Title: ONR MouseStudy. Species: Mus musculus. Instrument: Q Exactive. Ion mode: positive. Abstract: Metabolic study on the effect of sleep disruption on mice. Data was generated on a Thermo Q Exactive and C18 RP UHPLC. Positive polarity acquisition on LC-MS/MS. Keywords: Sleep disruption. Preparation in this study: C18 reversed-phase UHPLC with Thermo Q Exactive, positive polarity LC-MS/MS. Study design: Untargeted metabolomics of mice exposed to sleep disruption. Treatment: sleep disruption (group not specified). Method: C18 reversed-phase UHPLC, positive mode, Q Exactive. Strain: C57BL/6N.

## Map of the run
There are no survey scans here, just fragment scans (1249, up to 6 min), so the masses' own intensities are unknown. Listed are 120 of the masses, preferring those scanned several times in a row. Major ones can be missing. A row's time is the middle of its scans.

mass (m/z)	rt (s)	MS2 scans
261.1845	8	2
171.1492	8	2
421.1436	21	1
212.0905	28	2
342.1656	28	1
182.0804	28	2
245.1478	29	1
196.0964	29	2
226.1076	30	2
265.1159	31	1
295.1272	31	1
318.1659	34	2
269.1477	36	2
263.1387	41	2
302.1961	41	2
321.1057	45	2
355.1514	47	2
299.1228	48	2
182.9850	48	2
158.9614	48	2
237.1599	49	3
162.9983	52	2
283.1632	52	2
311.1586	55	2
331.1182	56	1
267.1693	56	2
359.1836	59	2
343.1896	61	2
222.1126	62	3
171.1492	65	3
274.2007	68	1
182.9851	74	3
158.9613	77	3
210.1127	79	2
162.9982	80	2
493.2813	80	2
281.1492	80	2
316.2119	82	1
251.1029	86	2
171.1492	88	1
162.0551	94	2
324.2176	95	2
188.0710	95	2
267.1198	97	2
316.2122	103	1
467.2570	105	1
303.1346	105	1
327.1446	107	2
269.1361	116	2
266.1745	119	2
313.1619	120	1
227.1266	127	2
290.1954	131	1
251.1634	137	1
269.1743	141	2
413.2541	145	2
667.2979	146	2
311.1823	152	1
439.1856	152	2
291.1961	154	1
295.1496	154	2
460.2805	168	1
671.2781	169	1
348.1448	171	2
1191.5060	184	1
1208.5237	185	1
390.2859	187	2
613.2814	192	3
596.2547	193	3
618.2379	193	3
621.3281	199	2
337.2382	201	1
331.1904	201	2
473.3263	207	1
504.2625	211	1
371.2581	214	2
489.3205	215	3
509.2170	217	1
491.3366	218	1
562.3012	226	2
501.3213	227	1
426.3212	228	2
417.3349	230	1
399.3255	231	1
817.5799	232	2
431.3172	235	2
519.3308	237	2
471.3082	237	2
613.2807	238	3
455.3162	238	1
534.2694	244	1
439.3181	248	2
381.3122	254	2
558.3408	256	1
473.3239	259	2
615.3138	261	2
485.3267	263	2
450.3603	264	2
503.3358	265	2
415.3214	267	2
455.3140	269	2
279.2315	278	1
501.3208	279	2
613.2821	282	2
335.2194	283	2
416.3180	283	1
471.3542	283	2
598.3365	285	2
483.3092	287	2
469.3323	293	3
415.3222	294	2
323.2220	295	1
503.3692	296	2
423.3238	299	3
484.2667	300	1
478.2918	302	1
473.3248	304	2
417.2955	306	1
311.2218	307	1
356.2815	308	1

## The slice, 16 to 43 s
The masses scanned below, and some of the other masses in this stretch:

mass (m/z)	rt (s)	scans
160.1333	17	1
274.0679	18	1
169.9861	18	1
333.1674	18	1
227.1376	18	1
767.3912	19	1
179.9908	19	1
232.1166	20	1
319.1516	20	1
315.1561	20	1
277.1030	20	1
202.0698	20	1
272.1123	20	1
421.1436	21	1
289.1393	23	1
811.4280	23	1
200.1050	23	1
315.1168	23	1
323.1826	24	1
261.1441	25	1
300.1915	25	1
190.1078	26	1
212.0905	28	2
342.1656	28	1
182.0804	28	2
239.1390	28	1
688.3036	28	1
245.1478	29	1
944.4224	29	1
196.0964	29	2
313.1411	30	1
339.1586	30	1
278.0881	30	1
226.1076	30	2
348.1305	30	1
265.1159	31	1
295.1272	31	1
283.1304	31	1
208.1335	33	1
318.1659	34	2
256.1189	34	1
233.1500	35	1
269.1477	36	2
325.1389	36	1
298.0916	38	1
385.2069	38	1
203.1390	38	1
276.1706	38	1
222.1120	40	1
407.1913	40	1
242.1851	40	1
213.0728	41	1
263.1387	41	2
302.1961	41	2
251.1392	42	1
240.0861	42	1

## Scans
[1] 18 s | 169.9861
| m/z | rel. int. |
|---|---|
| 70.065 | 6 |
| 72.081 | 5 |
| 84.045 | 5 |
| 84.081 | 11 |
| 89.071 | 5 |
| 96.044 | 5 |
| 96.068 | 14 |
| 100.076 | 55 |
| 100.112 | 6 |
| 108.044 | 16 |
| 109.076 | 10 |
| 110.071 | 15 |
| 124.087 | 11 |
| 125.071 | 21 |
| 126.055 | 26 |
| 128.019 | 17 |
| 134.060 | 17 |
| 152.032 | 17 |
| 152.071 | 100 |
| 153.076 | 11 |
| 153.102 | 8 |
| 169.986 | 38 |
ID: Formula: undetermined. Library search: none.

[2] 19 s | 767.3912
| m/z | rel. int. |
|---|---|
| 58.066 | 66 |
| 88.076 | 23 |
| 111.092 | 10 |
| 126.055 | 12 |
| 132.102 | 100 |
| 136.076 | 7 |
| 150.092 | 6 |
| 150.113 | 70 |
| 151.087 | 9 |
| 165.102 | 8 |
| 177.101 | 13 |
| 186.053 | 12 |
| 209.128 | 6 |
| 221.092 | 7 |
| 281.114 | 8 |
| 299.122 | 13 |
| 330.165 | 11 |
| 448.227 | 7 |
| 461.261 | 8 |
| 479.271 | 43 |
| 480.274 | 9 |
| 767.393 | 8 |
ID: Small ions: 150.113 C6H16NO3+, 150.092 C9H12NO+, 111.092 C6H11N2+, 88.076 C4H10NO+, 58.066 C3H8N+. Formula: undetermined. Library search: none.

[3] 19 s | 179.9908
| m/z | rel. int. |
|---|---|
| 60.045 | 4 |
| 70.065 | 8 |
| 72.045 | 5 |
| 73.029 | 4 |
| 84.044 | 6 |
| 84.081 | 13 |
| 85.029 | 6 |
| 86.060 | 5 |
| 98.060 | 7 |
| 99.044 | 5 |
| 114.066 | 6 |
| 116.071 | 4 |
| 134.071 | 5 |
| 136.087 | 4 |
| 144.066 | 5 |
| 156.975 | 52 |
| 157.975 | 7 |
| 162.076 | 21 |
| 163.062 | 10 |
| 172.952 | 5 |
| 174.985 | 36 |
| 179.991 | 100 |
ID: Formula: undetermined. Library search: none.

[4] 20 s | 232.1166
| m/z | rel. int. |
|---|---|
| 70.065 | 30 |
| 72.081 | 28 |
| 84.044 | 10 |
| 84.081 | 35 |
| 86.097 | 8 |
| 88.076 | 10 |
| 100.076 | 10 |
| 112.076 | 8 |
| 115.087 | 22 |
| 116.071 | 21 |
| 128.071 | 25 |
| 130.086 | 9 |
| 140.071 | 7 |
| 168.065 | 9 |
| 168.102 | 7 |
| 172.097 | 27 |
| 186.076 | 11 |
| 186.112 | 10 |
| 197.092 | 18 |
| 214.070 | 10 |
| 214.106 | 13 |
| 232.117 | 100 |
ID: C10H18NO5+; most likely C10H17NO5 as [M+H]+. No structure assigned. Estimated probability 0.84.
Peak formulas, by exact mass: 70.065: C4H8N+; 72.081: C4H10N+; 84.044: C4H6NO+; 84.081: C5H10N+; 86.097: C5H12N+; 88.076: C4H10NO+; 100.076: C5H10NO+; 112.076: C6H10NO+; 116.071: C5H10NO2+; 128.071: C6H10NO2+; 130.086: C6H12NO2+; 140.071: C7H10NO2+; 168.065: C8H10NO3+; 168.102: C9H14NO2+; 172.097: C8H14NO3+; 186.076: C8H12NO4+; 186.112: C9H16NO3+; 214.106: C10H16NO4+; 232.117: C10H18NO5+ precursor

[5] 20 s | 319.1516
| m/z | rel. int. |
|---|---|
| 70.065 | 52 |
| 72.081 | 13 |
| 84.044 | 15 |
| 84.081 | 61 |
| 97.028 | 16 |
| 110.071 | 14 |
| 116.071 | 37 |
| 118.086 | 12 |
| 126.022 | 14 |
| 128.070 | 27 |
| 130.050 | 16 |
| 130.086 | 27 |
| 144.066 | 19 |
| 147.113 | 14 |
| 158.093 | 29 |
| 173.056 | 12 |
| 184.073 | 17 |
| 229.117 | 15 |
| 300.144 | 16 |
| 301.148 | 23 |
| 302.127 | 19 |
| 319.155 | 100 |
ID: Losses from the precursor: NH3 to 302.127. Small ions: 144.066 C6H10NO3+, 130.050 C5H8NO3+, 118.086 C5H12NO2+, 116.071 C5H10NO2+, 84.081 C5H10N+, 84.044 C4H6NO+, 72.081 C4H10N+, 70.065 C4H8N+. Ranked ion formulas (unconfirmed): C13H23N2O7+, score 0.16. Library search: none.

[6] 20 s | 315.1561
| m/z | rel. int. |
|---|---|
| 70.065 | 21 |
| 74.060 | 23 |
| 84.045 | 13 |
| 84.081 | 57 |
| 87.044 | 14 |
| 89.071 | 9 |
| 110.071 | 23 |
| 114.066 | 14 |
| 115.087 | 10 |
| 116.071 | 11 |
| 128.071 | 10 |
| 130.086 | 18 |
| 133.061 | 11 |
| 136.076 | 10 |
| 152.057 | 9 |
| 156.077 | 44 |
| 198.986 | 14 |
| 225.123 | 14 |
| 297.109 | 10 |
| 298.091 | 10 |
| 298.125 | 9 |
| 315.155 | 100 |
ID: Small ions: 136.076 C8H10NO+, 116.071 C5H10NO2+, 115.087 C5H11N2O+, 89.071 C3H9N2O+, 87.044 C4H7O2+, 84.081 C5H10N+, 84.045 C4H6NO+, 74.060 C3H8NO+, 70.065 C4H8N+. Ranked ion formulas (unconfirmed): C15H19N6O2+, score 0.13. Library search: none.

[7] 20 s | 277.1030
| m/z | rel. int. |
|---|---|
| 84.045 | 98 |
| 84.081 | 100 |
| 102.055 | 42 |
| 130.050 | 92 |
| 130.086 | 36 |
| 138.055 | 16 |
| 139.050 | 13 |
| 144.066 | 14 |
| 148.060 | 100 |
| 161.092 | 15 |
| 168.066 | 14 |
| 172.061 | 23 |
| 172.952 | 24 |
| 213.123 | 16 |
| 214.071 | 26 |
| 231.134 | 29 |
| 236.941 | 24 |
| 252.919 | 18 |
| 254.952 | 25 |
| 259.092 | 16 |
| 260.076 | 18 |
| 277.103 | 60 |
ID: [M+H]+ of C10H16N2O7; a weak lead is .gamma.-Glutamyl-L-glutamic Acid, NC(CCC(=O)NC(CCC(=O)O)C(=O)O)C(=O)O or something close to it. Estimated probability 0.67. Class: Carboxylic acids and derivatives.
Peak formulas, by exact mass: 84.045: C4H6NO+; 84.081: C5H10N+; 102.055: C4H8NO2+; 130.050: C5H8NO3+; 130.086: C6H12NO2+; 138.055: C7H8NO2+; 139.050: C6H7N2O2+; 144.066: C6H10NO3+; 148.060: C5H10NO4+; 161.092: C6H13N2O3+; 168.066: C8H10NO3+; 172.061: C7H10NO4+; 214.071: C9H12NO5+; 259.092: C10H15N2O6+; 260.076: C10H14NO7+; 277.103: C10H17N2O7+ precursor
Chance of each structure for C10H16N2O7 [M+H]+: .gamma.-Glutamyl-L-glutamic Acid, NC(CCC(=O)NC(CCC(=O)O)C(=O)O)C(=O)O (0.34); Glu-glu, NC(CCC(=O)O)C(=O)NC(CCC(=O)O)C(=O)O (0.06); 2-[(4-amino-1-carboxy-4-oxobutyl)amino]pentanedioic acid, NC(=O)CCC(NC(CCC(=O)O)C(=O)O)C(=O)O (0.04); not listed (0.56)

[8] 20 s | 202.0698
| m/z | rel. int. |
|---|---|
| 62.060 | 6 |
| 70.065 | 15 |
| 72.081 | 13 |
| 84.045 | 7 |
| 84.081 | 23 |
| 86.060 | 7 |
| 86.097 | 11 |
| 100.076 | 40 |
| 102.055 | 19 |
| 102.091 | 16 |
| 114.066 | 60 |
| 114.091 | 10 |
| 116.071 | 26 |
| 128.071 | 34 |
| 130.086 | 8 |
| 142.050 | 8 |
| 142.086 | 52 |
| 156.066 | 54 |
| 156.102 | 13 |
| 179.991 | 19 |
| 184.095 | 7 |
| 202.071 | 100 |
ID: C8H12NO5+; most likely C8H11NO5 as [M+H]+. No structure assigned. Estimated probability 0.74. Class: Carboxylic acids and derivatives.
Peak formulas, by exact mass: 62.060: C2H8NO+; 70.065: C4H8N+; 72.081: C4H10N+; 84.045: C4H6NO+; 84.081: C5H10N+; 86.060: C4H8NO+; 86.097: C5H12N+; 100.076: C5H10NO+; 102.055: C4H8NO2+; 102.091: C5H12NO+; 114.091: C6H12NO+; 116.071: C5H10NO2+; 128.071: C6H10NO2+; 130.086: C6H12NO2+; 142.050: C6H8NO3+; 156.066: C7H10NO3+; 202.071: C8H12NO5+ precursor

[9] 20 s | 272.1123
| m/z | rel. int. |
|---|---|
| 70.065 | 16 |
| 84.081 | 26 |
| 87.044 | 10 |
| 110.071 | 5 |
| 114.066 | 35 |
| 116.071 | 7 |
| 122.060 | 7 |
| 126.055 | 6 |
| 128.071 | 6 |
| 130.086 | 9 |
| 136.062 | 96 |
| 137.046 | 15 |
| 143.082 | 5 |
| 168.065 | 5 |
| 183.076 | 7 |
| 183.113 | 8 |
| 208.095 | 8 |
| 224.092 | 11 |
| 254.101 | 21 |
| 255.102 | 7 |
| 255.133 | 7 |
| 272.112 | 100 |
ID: Best ion formula, uncertain: C10H19NNaO6+. Another ion of the same compound would help confirm this.

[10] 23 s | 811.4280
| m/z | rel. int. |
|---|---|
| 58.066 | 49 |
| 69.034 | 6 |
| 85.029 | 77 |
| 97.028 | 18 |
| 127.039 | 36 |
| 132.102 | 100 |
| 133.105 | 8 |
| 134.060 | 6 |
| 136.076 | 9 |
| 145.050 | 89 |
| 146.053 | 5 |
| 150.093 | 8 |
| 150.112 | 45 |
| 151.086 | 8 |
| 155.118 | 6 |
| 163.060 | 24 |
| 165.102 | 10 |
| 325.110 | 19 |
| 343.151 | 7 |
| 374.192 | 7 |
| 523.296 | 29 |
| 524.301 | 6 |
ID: Small ions: 150.112 C6H16NO3+, 85.029 C4H5O2+, 69.034 C4H5O+, 58.066 C3H8N+. Formula: undetermined. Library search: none.

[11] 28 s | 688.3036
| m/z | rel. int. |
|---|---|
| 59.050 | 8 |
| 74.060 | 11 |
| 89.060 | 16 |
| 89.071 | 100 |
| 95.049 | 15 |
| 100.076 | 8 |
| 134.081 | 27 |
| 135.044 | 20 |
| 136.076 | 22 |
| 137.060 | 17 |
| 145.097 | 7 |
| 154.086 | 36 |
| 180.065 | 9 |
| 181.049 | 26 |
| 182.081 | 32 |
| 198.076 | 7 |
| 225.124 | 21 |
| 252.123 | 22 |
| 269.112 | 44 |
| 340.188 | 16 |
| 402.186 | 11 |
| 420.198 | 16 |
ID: Small ions: 145.097 C6H13N2O2+, 134.081 C5H12NO3+, 89.071 C3H9N2O+, 89.060 C4H9O2+, 74.060 C3H8NO+, 59.050 C3H7O+. Formula: undetermined. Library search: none.

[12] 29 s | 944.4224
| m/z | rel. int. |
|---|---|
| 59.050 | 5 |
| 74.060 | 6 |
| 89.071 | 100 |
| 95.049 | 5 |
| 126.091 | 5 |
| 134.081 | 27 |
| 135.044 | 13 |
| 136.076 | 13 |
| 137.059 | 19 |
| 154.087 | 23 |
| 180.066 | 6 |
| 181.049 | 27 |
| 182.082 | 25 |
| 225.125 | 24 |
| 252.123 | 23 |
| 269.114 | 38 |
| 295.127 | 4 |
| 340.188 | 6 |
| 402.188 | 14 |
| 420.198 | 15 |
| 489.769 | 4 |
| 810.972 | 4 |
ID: Small ions: 154.087 C8H12NO2+, 134.081 C5H12NO3+, 89.071 C3H9N2O+, 74.060 C3H8NO+. Formula: undetermined. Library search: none.

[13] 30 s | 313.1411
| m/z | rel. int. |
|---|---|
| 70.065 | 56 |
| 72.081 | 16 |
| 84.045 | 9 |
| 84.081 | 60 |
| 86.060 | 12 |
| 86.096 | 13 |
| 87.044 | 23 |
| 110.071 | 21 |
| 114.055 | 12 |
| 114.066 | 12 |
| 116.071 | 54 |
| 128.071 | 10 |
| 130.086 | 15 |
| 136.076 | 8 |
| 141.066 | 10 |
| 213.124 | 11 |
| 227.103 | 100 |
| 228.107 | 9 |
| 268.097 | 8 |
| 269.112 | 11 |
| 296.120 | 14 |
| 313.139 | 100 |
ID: Small ions: 141.066 C6H9N2O2+, 116.071 C5H10NO2+, 114.055 C5H8NO2+, 87.044 C4H7O2+, 86.096 C5H12N+, 86.060 C4H8NO+, 84.081 C5H10N+, 84.045 C4H6NO+, 72.081 C4H10N+, 70.065 C4H8N+. Ranked ion formulas (unconfirmed): C15H17N6O2+, score 0.39. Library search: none.

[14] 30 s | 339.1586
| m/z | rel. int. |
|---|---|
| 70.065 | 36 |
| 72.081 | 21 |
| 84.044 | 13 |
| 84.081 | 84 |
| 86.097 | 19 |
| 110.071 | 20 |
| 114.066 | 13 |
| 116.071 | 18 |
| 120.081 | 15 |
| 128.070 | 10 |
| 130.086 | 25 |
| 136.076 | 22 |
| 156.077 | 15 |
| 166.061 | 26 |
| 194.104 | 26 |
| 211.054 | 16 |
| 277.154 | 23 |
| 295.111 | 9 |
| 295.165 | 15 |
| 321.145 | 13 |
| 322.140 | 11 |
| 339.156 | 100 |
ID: Best ion formula, uncertain: C16H24ClN4O2+. This scan alone may not settle the call. Estimated probability 0.74.
Peak formulas, by exact mass: 70.065: C4H8N+; 72.081: C4H10N+; 84.044: C4H6NO+; 84.081: C5H10N+; 86.097: C5H12N+; 110.071: C5H8N3+; 114.066: C4H8N3O+; 116.071: C5H10NO2+; 120.081: C8H10N+; 128.070: C6H10NO2+; 130.086: C6H12NO2+; 136.076: C8H10NO+; 156.077: C6H10N3O2+; 166.061: C7H8N3O2+; 194.104: C10H14N2O2+•; 339.156: C16H24ClN4O2+ precursor

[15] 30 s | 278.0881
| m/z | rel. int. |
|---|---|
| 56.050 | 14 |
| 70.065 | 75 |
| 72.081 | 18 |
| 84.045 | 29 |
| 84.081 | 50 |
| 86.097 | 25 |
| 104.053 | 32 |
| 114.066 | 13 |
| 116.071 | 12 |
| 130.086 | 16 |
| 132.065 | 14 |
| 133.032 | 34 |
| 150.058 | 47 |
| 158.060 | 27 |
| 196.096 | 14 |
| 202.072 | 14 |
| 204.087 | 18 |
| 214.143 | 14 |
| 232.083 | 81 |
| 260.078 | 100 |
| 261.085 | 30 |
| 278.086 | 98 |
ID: Losses from the precursor: H2O to 260.078, CH2O2 to 232.083, C2H2O3 to 204.087. Small ions: 132.065 C5H10NO3+, 116.071 C5H10NO2+, 86.097 C5H12N+, 84.081 C5H10N+, 84.045 C4H6NO+, 72.081 C4H10N+, 70.065 C4H8N+, 56.050 C3H6N+. Ranked ion formulas (unconfirmed): C11H20NO3S2+, score 0.22. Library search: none.

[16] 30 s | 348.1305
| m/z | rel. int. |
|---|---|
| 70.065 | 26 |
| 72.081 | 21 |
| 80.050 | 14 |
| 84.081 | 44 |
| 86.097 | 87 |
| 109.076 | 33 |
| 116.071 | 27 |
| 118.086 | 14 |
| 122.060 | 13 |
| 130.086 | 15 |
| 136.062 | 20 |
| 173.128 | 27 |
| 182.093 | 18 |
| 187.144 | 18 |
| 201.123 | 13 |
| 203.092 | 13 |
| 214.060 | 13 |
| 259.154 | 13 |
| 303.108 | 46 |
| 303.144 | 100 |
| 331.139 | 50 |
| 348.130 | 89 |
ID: Best ion formula, uncertain: C14H22NO9+. This scan alone may not settle the call. Estimated probability 0.76.
Peak formulas, by exact mass: 182.093: C10H14O3+•; 203.092: C9H15O5+; 303.108: C13H19O8+; 348.130: C14H22NO9+ precursor

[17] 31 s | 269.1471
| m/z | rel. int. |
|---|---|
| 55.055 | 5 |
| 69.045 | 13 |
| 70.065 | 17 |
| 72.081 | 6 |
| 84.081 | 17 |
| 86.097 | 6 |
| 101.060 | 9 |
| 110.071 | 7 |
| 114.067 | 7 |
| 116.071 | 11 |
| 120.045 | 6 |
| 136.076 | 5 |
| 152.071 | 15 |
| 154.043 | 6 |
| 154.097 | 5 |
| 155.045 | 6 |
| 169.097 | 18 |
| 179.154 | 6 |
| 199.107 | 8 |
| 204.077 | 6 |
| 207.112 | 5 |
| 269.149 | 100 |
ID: Small ions: 116.071 C5H10NO2+, 86.097 C5H12N+, 84.081 C5H10N+, 72.081 C4H10N+, 70.065 C4H8N+, 69.045 C3H5N2+, 55.055 C4H7+. Ranked ion formulas (unconfirmed): C11H22N2NaO4+, score 0.10. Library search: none.

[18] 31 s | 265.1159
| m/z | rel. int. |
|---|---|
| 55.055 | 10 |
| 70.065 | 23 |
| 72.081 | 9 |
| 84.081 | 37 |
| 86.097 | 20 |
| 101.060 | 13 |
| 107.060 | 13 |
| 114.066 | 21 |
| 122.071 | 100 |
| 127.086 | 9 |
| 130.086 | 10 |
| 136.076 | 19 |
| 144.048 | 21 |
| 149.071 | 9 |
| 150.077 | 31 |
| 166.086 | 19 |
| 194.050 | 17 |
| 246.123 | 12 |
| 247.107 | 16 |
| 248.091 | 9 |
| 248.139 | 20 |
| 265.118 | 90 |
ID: Best ion formula, uncertain: C13H17N2O4+. This scan alone may not settle the call.

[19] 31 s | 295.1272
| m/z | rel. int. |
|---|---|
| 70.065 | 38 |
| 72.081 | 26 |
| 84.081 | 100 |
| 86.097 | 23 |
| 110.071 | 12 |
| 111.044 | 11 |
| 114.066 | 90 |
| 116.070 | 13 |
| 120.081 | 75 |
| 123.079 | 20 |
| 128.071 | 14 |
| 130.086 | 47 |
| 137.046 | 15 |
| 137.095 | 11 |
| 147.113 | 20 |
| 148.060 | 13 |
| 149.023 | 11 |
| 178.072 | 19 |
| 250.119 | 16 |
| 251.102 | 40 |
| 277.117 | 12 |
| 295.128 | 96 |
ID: Best ion formula, uncertain: C14H19N2O5+. Estimated probability 0.63.
Peak formulas, by exact mass: 70.065: C4H8N+; 72.081: C4H10N+; 84.081: C5H10N+; 86.097: C5H12N+; 111.044: C6H7O2+; 120.081: C8H10N+; 128.071: C6H10NO2+; 130.086: C6H12NO2+; 137.046: C7H7NO2+•; 137.095: C9H13O+; 147.113: C6H15N2O2+; 148.060: C5H10NO4+; 149.023: C8H5O3+; 251.102: C12H15N2O4+; 277.117: C14H17N2O4+; 295.128: C14H19N2O5+ precursor

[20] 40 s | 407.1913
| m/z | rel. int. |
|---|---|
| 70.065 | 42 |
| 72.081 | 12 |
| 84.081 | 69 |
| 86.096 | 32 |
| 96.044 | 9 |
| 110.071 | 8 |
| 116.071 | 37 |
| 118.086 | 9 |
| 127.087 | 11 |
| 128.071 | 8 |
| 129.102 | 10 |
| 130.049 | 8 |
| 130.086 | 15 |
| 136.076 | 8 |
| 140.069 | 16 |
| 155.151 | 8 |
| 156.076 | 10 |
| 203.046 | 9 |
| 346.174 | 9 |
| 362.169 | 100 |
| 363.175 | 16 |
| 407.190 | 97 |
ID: Losses from the precursor: CH3NO to 362.169. Small ions: 156.076 C6H10N3O2+, 118.086 C5H12NO2+, 116.071 C5H10NO2+, 86.096 C5H12N+, 84.081 C5H10N+, 72.081 C4H10N+, 70.065 C4H8N+. Formula: undetermined. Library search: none.

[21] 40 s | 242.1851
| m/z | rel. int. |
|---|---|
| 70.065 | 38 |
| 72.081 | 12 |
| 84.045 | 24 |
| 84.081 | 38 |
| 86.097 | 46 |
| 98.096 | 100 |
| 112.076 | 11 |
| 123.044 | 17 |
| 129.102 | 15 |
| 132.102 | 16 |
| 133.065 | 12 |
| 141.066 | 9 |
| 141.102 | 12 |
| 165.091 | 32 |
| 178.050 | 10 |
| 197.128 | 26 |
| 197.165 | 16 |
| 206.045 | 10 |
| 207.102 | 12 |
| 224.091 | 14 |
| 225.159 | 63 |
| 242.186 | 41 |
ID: Best ion formula, uncertain: C12H24N3O2+. This scan alone may not settle the call. Estimated probability 0.77.
Peak formulas, by exact mass: 70.065: C4H8N+; 72.081: C4H10N+; 84.045: C4H6NO+; 84.081: C5H10N+; 86.097: C5H12N+; 98.096: C6H12N+; 112.076: C6H10NO+; 123.044: C7H7O2+; 129.102: C6H13N2O+; 132.102: C6H14NO2+; 133.065: C9H9O+; 141.066: C6H9N2O2+; 141.102: C7H13N2O+; 197.128: C10H17N2O2+; 197.165: C11H21N2O+; 225.159: C12H21N2O2+; 242.186: C12H24N3O2+ precursor

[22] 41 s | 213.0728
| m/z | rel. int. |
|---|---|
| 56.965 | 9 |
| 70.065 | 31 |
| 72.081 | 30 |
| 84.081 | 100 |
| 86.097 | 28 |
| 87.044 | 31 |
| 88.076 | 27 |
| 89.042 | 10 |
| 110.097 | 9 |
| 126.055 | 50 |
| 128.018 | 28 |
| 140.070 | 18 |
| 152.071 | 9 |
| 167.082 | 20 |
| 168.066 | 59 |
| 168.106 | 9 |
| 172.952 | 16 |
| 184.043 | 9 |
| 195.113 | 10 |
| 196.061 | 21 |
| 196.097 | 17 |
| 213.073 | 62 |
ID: Small ions: 87.044 C4H7O2+. Formula: undetermined. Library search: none.

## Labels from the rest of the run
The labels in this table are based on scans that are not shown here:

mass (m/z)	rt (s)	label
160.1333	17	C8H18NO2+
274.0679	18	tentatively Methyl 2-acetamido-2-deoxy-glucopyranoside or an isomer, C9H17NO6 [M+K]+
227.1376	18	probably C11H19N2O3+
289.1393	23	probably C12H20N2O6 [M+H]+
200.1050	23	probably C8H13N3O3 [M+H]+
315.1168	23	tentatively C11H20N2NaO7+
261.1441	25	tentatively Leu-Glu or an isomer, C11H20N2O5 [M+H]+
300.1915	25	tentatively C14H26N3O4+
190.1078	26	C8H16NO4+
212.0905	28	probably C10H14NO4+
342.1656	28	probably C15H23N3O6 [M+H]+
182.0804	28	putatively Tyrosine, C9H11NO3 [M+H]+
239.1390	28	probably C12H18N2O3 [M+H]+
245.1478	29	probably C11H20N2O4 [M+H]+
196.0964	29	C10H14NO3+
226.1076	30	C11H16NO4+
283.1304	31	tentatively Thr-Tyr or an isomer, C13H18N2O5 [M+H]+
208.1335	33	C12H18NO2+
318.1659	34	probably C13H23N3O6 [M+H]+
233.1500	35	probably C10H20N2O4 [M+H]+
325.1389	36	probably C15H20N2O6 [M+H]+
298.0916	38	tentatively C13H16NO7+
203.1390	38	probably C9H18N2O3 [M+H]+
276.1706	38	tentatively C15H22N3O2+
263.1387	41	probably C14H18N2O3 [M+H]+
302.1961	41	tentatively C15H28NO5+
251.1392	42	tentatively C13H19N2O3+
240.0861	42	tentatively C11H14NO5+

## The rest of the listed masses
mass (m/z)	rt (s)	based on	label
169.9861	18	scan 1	unlabelled
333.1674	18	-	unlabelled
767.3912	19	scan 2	unlabelled
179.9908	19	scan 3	unlabelled
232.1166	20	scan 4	probably C10H17NO5 [M+H]+
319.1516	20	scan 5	unlabelled
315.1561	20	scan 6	unlabelled
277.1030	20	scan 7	tentatively .gamma.-Glutamyl-L-glutamic Acid or an isomer, C10H16N2O7 [M+H]+
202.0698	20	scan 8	probably C8H11NO5 [M+H]+
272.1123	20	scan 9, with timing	tentatively C10H19NNaO6+, though it may just be [M+H-NH3]+ of the molecule that gives 289.1393 (C12H20N2O6)
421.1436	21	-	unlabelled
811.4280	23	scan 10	unlabelled
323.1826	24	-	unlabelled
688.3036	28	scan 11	unlabelled
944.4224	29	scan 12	unlabelled
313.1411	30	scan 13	unlabelled
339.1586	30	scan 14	tentatively C16H24ClN4O2+
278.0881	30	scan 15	unlabelled
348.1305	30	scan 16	tentatively C14H22NO9+
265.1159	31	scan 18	tentatively C13H17N2O4+
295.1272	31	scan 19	tentatively C14H19N2O5+
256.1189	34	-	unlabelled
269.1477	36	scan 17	unlabelled
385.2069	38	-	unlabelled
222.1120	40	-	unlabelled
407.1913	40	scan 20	unlabelled
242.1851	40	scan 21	tentatively C12H24N3O2+
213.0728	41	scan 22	unlabelled